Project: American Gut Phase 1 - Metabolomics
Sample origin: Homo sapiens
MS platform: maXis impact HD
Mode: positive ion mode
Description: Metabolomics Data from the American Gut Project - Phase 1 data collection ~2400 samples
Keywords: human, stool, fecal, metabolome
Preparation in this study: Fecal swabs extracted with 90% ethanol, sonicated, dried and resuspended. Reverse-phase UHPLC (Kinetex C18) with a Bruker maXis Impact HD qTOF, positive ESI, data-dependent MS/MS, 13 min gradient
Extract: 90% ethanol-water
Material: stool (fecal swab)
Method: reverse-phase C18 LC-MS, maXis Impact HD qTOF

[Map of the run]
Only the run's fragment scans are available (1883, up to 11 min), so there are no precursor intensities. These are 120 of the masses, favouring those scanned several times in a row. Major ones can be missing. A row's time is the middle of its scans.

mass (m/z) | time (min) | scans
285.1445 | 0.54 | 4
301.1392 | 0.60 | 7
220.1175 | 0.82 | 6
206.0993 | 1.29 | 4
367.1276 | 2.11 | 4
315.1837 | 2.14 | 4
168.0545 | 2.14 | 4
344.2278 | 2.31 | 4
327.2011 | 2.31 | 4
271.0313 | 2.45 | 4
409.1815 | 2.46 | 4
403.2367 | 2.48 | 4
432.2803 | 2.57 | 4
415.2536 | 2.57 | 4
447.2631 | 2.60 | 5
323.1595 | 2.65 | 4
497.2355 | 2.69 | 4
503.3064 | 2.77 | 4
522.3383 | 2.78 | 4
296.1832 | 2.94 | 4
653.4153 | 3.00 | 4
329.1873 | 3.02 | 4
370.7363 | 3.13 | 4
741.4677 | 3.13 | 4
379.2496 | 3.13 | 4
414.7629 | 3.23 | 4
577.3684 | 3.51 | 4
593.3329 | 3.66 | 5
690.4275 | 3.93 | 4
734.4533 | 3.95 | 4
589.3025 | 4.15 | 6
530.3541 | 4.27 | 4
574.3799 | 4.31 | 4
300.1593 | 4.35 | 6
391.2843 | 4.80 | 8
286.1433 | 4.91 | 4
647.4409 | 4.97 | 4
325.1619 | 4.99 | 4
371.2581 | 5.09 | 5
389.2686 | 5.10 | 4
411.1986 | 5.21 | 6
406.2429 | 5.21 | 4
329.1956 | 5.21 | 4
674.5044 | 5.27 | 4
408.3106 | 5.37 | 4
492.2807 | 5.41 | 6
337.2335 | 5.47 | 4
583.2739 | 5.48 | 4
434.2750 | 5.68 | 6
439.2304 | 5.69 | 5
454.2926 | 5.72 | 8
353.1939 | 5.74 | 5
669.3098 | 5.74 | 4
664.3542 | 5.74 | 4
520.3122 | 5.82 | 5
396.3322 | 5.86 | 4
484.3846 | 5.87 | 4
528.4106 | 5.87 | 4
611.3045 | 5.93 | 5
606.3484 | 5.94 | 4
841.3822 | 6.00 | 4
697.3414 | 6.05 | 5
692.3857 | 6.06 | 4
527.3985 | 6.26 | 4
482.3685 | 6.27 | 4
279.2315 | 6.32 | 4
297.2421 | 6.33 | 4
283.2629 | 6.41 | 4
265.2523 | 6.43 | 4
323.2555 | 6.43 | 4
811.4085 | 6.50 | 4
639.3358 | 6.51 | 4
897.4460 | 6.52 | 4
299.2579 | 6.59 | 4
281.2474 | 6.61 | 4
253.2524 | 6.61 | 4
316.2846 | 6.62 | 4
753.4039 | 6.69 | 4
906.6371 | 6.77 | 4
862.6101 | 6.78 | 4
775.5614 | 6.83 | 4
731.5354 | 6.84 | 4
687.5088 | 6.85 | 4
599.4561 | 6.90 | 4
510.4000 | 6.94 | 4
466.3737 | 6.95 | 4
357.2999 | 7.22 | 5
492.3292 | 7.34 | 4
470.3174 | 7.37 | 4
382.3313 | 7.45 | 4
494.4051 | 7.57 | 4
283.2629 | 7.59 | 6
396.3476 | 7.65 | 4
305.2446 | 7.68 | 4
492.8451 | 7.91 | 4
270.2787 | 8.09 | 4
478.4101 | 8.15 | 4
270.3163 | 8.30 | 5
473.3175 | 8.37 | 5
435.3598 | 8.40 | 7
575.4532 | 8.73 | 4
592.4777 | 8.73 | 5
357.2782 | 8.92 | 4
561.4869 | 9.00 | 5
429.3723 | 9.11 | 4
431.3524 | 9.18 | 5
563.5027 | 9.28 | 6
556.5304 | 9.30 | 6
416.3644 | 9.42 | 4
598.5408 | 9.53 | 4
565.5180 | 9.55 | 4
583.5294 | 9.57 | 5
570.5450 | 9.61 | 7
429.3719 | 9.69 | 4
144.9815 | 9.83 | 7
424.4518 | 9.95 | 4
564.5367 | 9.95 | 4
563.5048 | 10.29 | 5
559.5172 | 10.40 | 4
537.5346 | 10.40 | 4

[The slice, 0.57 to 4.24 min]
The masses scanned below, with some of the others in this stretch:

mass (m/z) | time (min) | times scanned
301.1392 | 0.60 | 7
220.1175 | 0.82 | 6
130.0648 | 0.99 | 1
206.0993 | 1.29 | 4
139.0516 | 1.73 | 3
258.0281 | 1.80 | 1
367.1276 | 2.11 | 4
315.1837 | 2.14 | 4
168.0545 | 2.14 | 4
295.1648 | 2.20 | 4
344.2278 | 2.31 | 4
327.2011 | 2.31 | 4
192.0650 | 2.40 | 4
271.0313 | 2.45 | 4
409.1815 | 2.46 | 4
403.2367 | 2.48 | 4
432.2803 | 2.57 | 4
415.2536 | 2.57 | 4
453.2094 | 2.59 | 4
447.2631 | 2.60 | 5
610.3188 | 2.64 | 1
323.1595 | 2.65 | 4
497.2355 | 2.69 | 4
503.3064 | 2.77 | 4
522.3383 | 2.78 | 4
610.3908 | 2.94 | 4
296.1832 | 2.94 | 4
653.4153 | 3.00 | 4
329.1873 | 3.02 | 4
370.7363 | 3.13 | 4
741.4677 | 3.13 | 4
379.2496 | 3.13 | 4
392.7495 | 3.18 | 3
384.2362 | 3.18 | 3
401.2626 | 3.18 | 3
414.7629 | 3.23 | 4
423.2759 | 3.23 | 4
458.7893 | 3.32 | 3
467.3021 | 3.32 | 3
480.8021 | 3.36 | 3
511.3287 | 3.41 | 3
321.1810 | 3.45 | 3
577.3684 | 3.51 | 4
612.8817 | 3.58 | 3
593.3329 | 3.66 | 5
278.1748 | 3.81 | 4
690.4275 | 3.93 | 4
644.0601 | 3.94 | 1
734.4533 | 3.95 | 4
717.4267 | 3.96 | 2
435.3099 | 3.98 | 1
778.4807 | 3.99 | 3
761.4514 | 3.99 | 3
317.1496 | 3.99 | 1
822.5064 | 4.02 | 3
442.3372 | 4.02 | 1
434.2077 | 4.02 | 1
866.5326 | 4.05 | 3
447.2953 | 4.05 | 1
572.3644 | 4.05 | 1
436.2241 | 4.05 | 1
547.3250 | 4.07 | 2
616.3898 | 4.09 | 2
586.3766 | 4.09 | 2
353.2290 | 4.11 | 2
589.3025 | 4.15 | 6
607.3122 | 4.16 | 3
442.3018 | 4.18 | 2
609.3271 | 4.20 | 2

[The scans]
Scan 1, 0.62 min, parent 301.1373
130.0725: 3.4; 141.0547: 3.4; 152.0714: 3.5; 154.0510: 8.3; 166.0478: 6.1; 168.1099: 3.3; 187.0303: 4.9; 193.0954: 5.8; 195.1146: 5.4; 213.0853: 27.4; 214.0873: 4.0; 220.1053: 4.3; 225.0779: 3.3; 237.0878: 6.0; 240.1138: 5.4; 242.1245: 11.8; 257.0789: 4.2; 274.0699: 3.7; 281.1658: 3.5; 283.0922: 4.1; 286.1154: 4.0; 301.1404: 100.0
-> Best ion formula, uncertain: C13H21N2O6+. A better scan would help confirm this.

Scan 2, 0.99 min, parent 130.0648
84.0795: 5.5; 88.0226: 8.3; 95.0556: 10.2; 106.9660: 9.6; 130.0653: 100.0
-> Best ion formula, uncertain: C9H8N+.

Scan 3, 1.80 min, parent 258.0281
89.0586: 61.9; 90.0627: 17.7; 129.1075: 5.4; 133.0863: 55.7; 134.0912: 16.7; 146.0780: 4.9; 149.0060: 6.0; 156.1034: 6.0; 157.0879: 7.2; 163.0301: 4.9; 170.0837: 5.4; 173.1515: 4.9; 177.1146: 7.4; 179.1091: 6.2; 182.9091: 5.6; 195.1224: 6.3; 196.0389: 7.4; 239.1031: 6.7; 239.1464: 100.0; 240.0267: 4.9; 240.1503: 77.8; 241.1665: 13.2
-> By mass alone: 89.0586 C4H9O2+. Commonly read as 89.0586 (polyethylene glycol unit), though other structures fit.

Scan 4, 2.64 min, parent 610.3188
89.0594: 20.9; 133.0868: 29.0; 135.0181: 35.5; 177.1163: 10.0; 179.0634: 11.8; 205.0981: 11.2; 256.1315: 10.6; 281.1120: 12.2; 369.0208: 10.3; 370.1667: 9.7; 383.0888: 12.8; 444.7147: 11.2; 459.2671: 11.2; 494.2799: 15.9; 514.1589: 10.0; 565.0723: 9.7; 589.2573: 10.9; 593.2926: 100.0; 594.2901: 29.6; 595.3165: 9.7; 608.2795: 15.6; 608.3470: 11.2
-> Precursor loses NH3 to 593.2926. By mass alone: 89.0594 C4H9O2+. Commonly read as 89.0594 (polyethylene glycol unit), though other structures fit.

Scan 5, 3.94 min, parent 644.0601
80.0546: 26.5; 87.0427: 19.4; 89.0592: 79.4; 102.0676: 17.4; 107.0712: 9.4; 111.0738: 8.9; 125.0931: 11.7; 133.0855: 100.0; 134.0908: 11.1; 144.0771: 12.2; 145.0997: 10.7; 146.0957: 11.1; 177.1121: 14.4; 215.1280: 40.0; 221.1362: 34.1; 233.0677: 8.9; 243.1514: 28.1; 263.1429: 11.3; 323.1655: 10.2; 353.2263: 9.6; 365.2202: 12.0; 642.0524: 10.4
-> Best ion formula, uncertain: C25H20BrN9NaO6+.

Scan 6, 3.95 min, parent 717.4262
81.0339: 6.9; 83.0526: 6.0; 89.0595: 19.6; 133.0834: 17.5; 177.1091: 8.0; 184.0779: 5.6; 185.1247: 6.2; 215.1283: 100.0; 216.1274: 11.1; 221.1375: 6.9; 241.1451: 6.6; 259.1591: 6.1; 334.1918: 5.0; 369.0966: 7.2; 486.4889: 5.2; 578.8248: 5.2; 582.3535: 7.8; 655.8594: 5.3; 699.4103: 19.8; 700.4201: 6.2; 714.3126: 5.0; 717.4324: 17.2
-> Likely formula C33H64O16 ([M+H]+, ion C33H65O16+). A better scan would help confirm this.
Chance of each structure for C33H64O16 [M+H]+: O=C(O)CCCCCCCC(=O)OCCOCCOCCOCCOCCOCCOCCOCCOCCOCCOCCOCCO (in silico): 0.19; other: 0.81

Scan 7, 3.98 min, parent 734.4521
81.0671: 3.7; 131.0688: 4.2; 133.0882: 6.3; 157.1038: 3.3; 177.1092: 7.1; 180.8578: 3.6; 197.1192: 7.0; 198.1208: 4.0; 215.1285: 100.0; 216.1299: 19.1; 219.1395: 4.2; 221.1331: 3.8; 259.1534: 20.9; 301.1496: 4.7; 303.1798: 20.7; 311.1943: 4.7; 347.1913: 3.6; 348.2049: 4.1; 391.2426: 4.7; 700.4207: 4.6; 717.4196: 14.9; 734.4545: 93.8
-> Elutes with scan 6, and together they fit one molecule, C33H64O16, as [M+H]+ there and [M+NH4]+ here. That would make the ion C33H68NO16+.
Chance of each structure for C33H64O16 [M+NH4]+: O=C(O)CCCCCCCC(=O)OCCOCCOCCOCCOCCOCCOCCOCCOCCOCCOCCOCCO (in silico): 0.19; other: 0.81

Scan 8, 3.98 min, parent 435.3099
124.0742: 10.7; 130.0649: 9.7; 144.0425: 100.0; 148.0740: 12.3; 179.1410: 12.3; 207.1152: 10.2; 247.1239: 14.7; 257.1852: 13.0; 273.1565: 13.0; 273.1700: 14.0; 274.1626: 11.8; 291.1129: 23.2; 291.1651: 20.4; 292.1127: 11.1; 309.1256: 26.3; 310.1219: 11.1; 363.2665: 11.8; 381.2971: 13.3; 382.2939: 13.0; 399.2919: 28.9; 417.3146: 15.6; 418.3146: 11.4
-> Composition C26H43O5+; not identified further. A better scan would help confirm this.

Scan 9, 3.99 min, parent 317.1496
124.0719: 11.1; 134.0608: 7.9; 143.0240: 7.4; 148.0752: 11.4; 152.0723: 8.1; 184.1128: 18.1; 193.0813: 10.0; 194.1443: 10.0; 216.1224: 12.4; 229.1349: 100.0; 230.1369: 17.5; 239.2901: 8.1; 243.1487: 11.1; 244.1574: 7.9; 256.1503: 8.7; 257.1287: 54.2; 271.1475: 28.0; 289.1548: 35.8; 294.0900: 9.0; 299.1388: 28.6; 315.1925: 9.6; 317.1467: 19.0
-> Likely formula C17H20N2O4 ([M+H]+, ion C17H21N2O4+).

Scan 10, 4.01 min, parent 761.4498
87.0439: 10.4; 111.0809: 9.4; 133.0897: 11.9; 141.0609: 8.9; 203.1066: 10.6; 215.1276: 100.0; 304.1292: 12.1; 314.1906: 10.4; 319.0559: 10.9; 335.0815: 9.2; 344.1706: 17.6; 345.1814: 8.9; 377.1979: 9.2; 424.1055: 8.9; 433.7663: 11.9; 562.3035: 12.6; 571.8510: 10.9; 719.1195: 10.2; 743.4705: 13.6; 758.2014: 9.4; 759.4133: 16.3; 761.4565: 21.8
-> Likely formula C35H68O17 ([M+H]+, ion C35H69O17+). A better scan would help confirm this.
Chance of each structure for C35H68O17 [M+H]+: O=C(O)CCCCCCCC(=O)OCCOCCOCCOCCOCCOCCOCCOCCOCCOCCOCCOCCOCCO (in silico): 0.15; other: 0.85

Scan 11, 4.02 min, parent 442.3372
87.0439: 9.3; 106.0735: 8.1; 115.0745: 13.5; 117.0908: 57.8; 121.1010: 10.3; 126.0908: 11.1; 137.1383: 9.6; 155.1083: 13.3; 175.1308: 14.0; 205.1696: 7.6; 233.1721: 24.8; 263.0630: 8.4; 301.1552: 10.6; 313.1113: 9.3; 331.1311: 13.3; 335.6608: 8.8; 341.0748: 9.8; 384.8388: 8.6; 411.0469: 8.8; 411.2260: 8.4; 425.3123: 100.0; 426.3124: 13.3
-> Assigned ions: 425.3123 C21H45O8+, 121.1010 C9H13+, 117.0908 C6H13O2+, 115.0745 C6H11O2+, 87.0439 C4H7O2+. Tentatively PPG (7), CC(O)COC(C)COC(C)COC(C)COC(C)COC(C)COC(C)CO or a related isomer (C21H44O8, [M+NH4]+).
Chance of each structure for C21H44O8 [M+NH4]+: PPG (7), CC(O)COC(C)COC(C)COC(C)COC(C)COC(C)COC(C)CO: 0.31; other: 0.69

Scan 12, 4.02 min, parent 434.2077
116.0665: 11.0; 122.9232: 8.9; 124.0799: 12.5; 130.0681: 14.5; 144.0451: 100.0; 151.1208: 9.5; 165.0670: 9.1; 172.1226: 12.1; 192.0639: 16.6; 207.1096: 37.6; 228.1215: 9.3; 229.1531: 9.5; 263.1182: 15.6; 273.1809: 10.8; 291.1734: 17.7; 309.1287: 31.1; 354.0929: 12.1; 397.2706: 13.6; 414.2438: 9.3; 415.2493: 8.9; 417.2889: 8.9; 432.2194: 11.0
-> Best ion formula, uncertain: C25H28N3O4+. A better scan would help confirm this.

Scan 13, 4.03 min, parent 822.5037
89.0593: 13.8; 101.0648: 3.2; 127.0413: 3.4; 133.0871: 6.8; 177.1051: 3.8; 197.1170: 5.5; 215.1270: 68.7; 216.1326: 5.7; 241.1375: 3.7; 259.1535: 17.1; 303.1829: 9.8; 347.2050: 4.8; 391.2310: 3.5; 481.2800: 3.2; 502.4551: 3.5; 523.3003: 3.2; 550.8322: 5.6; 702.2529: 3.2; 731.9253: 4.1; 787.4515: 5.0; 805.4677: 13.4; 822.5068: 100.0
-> Likely formula C37H72O18 ([M+NH4]+, ion C37H76NO18+). A better scan would help confirm this.
Chance of each structure for C37H72O18 [M+NH4]+: O=C(O)CCCCCCCC(=O)OCCOCCOCCOCCOCCOCCOCCOCCOCCOCCOCCOCCOCCOCCO (in silico): 0.16; other: 0.84

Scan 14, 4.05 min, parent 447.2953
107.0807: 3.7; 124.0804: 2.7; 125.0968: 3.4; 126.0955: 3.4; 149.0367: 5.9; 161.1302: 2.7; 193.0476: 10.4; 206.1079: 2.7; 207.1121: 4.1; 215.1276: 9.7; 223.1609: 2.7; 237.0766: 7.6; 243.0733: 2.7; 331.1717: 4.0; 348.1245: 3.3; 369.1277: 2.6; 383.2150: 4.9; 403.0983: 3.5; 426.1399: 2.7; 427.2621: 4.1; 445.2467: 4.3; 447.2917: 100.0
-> By mass alone: 107.0807 C3H11N2O2+.

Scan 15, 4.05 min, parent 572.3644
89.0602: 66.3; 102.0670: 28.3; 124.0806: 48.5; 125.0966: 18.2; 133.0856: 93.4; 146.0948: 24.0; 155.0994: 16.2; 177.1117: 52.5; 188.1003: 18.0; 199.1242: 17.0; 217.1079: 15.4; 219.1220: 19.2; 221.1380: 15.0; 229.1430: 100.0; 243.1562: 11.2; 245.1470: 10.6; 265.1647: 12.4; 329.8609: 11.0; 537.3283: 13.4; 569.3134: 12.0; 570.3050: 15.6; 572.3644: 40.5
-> Best ion formula, uncertain: C26H54NO12+.

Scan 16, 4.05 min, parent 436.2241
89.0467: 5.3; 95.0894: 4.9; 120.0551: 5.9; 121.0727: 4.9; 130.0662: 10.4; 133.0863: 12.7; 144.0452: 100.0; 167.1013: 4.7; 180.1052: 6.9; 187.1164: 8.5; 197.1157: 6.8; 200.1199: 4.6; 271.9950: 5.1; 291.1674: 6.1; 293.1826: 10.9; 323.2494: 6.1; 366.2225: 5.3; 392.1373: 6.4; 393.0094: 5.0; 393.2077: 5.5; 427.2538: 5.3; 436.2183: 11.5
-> Best ion formula, uncertain: C25H30N3O4+. A better scan would help confirm this.

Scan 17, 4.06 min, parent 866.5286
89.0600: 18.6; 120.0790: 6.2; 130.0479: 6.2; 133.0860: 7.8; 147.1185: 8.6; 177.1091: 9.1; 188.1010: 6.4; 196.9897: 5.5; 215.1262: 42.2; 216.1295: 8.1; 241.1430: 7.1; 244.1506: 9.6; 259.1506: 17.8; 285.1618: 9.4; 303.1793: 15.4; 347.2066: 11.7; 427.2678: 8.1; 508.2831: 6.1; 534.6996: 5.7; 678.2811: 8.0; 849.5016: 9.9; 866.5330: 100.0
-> Composition C39H80NO19+; not identified further. A better scan would help confirm this.

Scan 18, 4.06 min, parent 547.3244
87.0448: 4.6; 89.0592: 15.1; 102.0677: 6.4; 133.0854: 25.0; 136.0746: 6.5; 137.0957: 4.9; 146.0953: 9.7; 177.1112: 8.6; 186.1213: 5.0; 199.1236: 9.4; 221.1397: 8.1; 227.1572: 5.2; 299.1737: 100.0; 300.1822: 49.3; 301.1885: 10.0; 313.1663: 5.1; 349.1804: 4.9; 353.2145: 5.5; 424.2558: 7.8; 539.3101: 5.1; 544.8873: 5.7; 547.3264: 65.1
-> Best ion formula, uncertain: C32H43N4O4+. A better scan would help confirm this.

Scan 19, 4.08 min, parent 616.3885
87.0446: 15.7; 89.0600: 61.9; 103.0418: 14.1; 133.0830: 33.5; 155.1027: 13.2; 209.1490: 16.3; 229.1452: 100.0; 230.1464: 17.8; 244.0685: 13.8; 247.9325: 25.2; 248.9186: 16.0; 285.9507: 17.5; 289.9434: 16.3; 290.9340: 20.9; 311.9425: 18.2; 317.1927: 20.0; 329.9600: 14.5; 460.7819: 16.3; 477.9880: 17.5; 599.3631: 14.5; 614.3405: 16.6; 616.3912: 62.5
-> Composition C28H58NO13+; not identified further. A better scan would help confirm this. Some main peaks are unassigned, so the spectrum may be mixed.

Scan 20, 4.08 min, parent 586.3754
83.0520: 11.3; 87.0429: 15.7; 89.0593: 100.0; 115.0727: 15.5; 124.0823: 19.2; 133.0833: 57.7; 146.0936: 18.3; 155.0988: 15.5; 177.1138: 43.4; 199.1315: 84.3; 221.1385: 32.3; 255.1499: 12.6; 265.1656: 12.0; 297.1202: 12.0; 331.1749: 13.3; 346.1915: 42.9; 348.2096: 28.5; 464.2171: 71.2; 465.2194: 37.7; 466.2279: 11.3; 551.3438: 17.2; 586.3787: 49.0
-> Best ion formula, uncertain: C27H56NO12+. A better scan would help confirm this.

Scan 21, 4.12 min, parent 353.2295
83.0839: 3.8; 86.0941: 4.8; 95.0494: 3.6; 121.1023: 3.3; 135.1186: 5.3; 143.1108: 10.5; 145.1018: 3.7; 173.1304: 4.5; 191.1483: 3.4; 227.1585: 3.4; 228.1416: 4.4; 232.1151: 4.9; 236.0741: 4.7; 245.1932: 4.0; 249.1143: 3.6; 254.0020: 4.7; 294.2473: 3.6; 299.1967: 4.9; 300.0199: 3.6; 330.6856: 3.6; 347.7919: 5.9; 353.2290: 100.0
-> Precursor loses 3 H2O to 299.1967. By mass alone: 95.0494 C6H7O+.

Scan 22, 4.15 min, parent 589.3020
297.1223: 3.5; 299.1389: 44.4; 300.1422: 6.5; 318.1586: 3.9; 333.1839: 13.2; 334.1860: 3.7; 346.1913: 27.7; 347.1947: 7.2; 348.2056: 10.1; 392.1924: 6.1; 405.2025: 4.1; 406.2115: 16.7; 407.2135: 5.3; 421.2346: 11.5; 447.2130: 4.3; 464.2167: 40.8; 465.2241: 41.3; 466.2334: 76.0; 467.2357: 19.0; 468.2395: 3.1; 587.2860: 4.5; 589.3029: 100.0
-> Likely formula C33H40N4O6 ([M+H]+, ion C33H41N4O6+). Likely class: Tetrapyrroles and derivatives.
Chance of each structure for C33H40N4O6 [M+H]+: CC=C1C(=CC2=NC(=Cc3[nH]c(CC4NC(=O)C(CC)=C4C)c(C)c3CCC(=O)O)C(CCC(=O)O)=C2C)NC(=O)C1C (in silico): 0.13; other: 0.87

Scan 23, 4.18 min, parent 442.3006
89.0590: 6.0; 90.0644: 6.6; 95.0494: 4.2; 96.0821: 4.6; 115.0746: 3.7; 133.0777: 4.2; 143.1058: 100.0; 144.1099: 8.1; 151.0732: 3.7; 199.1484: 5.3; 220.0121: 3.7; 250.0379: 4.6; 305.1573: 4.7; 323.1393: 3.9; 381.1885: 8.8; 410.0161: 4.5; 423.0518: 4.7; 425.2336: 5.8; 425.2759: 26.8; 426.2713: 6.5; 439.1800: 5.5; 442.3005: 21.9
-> Likely CCCCCC(=O)OCCOCCOCCOCCOCCOCCOCCO (C20H40O9, [M+NH4]+). Likely class: Fatty Acyls. A better scan would help confirm this.
Chance of each structure for C20H40O9 [M+NH4]+: CCCCCC(=O)OCCOCCOCCOCCOCCOCCOCCO: 0.70; other: 0.30

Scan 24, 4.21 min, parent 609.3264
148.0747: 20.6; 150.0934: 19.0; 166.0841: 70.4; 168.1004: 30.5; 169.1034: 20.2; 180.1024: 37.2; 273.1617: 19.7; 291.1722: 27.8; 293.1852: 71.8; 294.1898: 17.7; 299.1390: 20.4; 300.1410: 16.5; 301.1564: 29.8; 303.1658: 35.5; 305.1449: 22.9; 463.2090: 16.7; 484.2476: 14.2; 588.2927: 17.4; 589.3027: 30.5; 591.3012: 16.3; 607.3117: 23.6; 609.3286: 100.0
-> Likely formula C33H44N4O7 ([M+H]+, ion C33H45N4O7+). Likely class: Tetrapyrroles and derivatives. A better scan would help confirm this.
Chance of each structure for C33H44N4O7 [M+H]+: CCC1=C(C)C(Cc2[nH]c(Cc3[nH]c(CC4NC(=O)C(C)=C4CCO)c(C)c3CCC(=O)O)c(CCC(=O)O)c2C)NC1=O: 0.22; CC=C1C(=O)NC(Cc2[nH]c(Cc3[nH]c(=CC4NC(=O)C(C)C4CC)c(=CO)c3CCC(=O)O)c(CCC(=O)O)c2C)C1C: 0.03; CCC1C(=O)NC(Cc2[nH]c(Cc3[nH]c(C=C4NC(=O)C(C)C4CC)c(C)c3CCC(=O)O)c(CCC(=O)O)c2C)C1=CO: 0.03; other: 0.72

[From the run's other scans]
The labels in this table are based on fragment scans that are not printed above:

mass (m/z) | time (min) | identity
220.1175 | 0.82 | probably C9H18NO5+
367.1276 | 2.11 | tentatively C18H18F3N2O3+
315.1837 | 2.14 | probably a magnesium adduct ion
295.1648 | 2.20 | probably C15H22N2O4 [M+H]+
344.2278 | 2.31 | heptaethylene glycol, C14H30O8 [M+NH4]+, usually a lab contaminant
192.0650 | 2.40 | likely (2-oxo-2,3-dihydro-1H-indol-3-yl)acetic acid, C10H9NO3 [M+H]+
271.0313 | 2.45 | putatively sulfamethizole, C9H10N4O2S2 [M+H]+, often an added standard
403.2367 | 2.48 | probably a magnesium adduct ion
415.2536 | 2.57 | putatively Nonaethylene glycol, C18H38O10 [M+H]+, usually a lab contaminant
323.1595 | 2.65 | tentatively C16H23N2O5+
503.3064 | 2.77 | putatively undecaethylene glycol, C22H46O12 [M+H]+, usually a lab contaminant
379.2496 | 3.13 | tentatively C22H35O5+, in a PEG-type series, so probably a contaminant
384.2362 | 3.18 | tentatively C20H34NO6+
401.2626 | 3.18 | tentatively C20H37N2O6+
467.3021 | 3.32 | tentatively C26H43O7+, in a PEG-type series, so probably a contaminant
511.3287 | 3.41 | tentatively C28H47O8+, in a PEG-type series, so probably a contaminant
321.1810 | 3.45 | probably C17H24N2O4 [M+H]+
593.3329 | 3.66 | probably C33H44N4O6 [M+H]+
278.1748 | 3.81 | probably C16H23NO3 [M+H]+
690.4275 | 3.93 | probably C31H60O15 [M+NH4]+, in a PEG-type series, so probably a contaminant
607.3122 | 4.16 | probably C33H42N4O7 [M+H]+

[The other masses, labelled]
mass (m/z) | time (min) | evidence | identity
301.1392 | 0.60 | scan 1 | tentatively C13H21N2O6+
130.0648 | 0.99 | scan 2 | tentatively C9H8N+
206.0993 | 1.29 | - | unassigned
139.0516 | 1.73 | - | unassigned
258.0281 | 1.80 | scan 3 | unassigned
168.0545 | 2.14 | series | likely an ethoxylated polymer, in a series with steps of C2H4O
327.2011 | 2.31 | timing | probably [M+H]+ of the molecule that gives 344.2278 (heptaethylene glycol), usually a lab contaminant
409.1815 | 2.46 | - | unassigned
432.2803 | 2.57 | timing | probably [M+NH4]+ of the molecule that gives 415.2536 (putatively Nonaethylene glycol), usually a lab contaminant
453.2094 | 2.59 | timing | probably [M+K]+ of the molecule that gives 415.2536 (putatively Nonaethylene glycol), usually a lab contaminant
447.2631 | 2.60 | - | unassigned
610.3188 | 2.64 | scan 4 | unassigned
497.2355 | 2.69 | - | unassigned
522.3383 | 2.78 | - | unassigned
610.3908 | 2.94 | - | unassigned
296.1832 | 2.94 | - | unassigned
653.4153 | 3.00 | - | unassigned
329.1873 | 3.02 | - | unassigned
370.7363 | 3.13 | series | likely an ethoxylated polymer, in a series with steps of C2H4O
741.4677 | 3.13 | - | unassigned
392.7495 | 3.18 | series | likely an ethoxylated polymer, in a series with steps of C2H4O
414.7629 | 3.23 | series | likely an ethoxylated polymer, in a series with steps of C2H4O
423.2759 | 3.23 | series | likely an ethoxylated polymer, in a series with steps of C2H4O
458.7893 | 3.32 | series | likely an ethoxylated polymer, in a series with steps of C2H4O
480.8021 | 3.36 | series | likely an ethoxylated polymer, in a series with steps of C2H4O
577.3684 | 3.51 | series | likely an ethoxylated polymer, in a series with steps of C2H4O
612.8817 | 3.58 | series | likely an ethoxylated polymer, in a series with steps of C2H4O
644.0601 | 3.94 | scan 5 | tentatively C25H20BrN9NaO6+
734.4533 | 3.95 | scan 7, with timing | probably [M+NH4]+ of the molecule that gives 717.4267 (C33H64O16), in a PEG-type series, so probably a contaminant
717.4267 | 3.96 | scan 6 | probably C33H64O16 [M+H]+, in a PEG-type series, so probably a contaminant
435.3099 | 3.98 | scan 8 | probably C26H43O5+
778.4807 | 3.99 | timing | probably [M+NH4]+ of the molecule that gives 761.4514 (C35H68O17), in a PEG-type series, so probably a contaminant
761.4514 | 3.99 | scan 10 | probably C35H68O17 [M+H]+, in a PEG-type series, so probably a contaminant
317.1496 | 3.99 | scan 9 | probably C17H20N2O4 [M+H]+
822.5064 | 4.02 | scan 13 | probably C37H72O18 [M+NH4]+, in a PEG-type series, so probably a contaminant
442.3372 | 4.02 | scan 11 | tentatively PPG (7) or an isomer, C21H44O8 [M+NH4]+, usually a lab contaminant
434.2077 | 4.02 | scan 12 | tentatively C25H28N3O4+
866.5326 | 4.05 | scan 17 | probably C39H80NO19+, in a PEG-type series, so probably a contaminant
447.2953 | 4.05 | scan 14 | unassigned
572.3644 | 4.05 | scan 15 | tentatively C26H54NO12+
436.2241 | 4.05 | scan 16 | tentatively C25H30N3O4+
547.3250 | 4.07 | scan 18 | tentatively C32H43N4O4+
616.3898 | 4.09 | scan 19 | probably C28H58NO13+ (the spectrum may be mixed)
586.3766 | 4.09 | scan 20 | tentatively C27H56NO12+
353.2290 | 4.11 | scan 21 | unassigned
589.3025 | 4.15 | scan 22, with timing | probably [M+H-H2O]+ of the molecule that gives 607.3122 (C33H42N4O7)
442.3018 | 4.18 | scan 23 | likely CCCCCC(=O)OCCOCCOCCOCCOCCOCCOCCO, C20H40O9 [M+NH4]+, usually a lab contaminant
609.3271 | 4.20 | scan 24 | probably C33H44N4O7 [M+H]+

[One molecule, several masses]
- At 2.31 min, 2 masses probably come from one molecule, heptaethylene glycol (C14H30O8), usually a lab contaminant: 344.2278 [M+NH4]+ and 327.2011 [M+H]+.
- At 2.57 min, 3 masses probably come from one molecule, putatively Nonaethylene glycol (C18H38O10), usually a lab contaminant: 415.2536 [M+H]+, 432.2803 [M+NH4]+ and 453.2094 [M+K]+.
- At 3.96 min, 2 masses probably come from one molecule, C33H64O16, in a PEG-type series, so probably a contaminant: 717.4267 [M+H]+ and 734.4533 [M+NH4]+.
- At 3.99 min, 2 masses probably come from one molecule, C35H68O17, in a PEG-type series, so probably a contaminant: 761.4514 [M+H]+ and 778.4807 [M+NH4]+.
- At 4.16 min, 2 masses probably come from one molecule, C33H42N4O7: 607.3122 [M+H]+ and 589.3025 [M+H-H2O]+.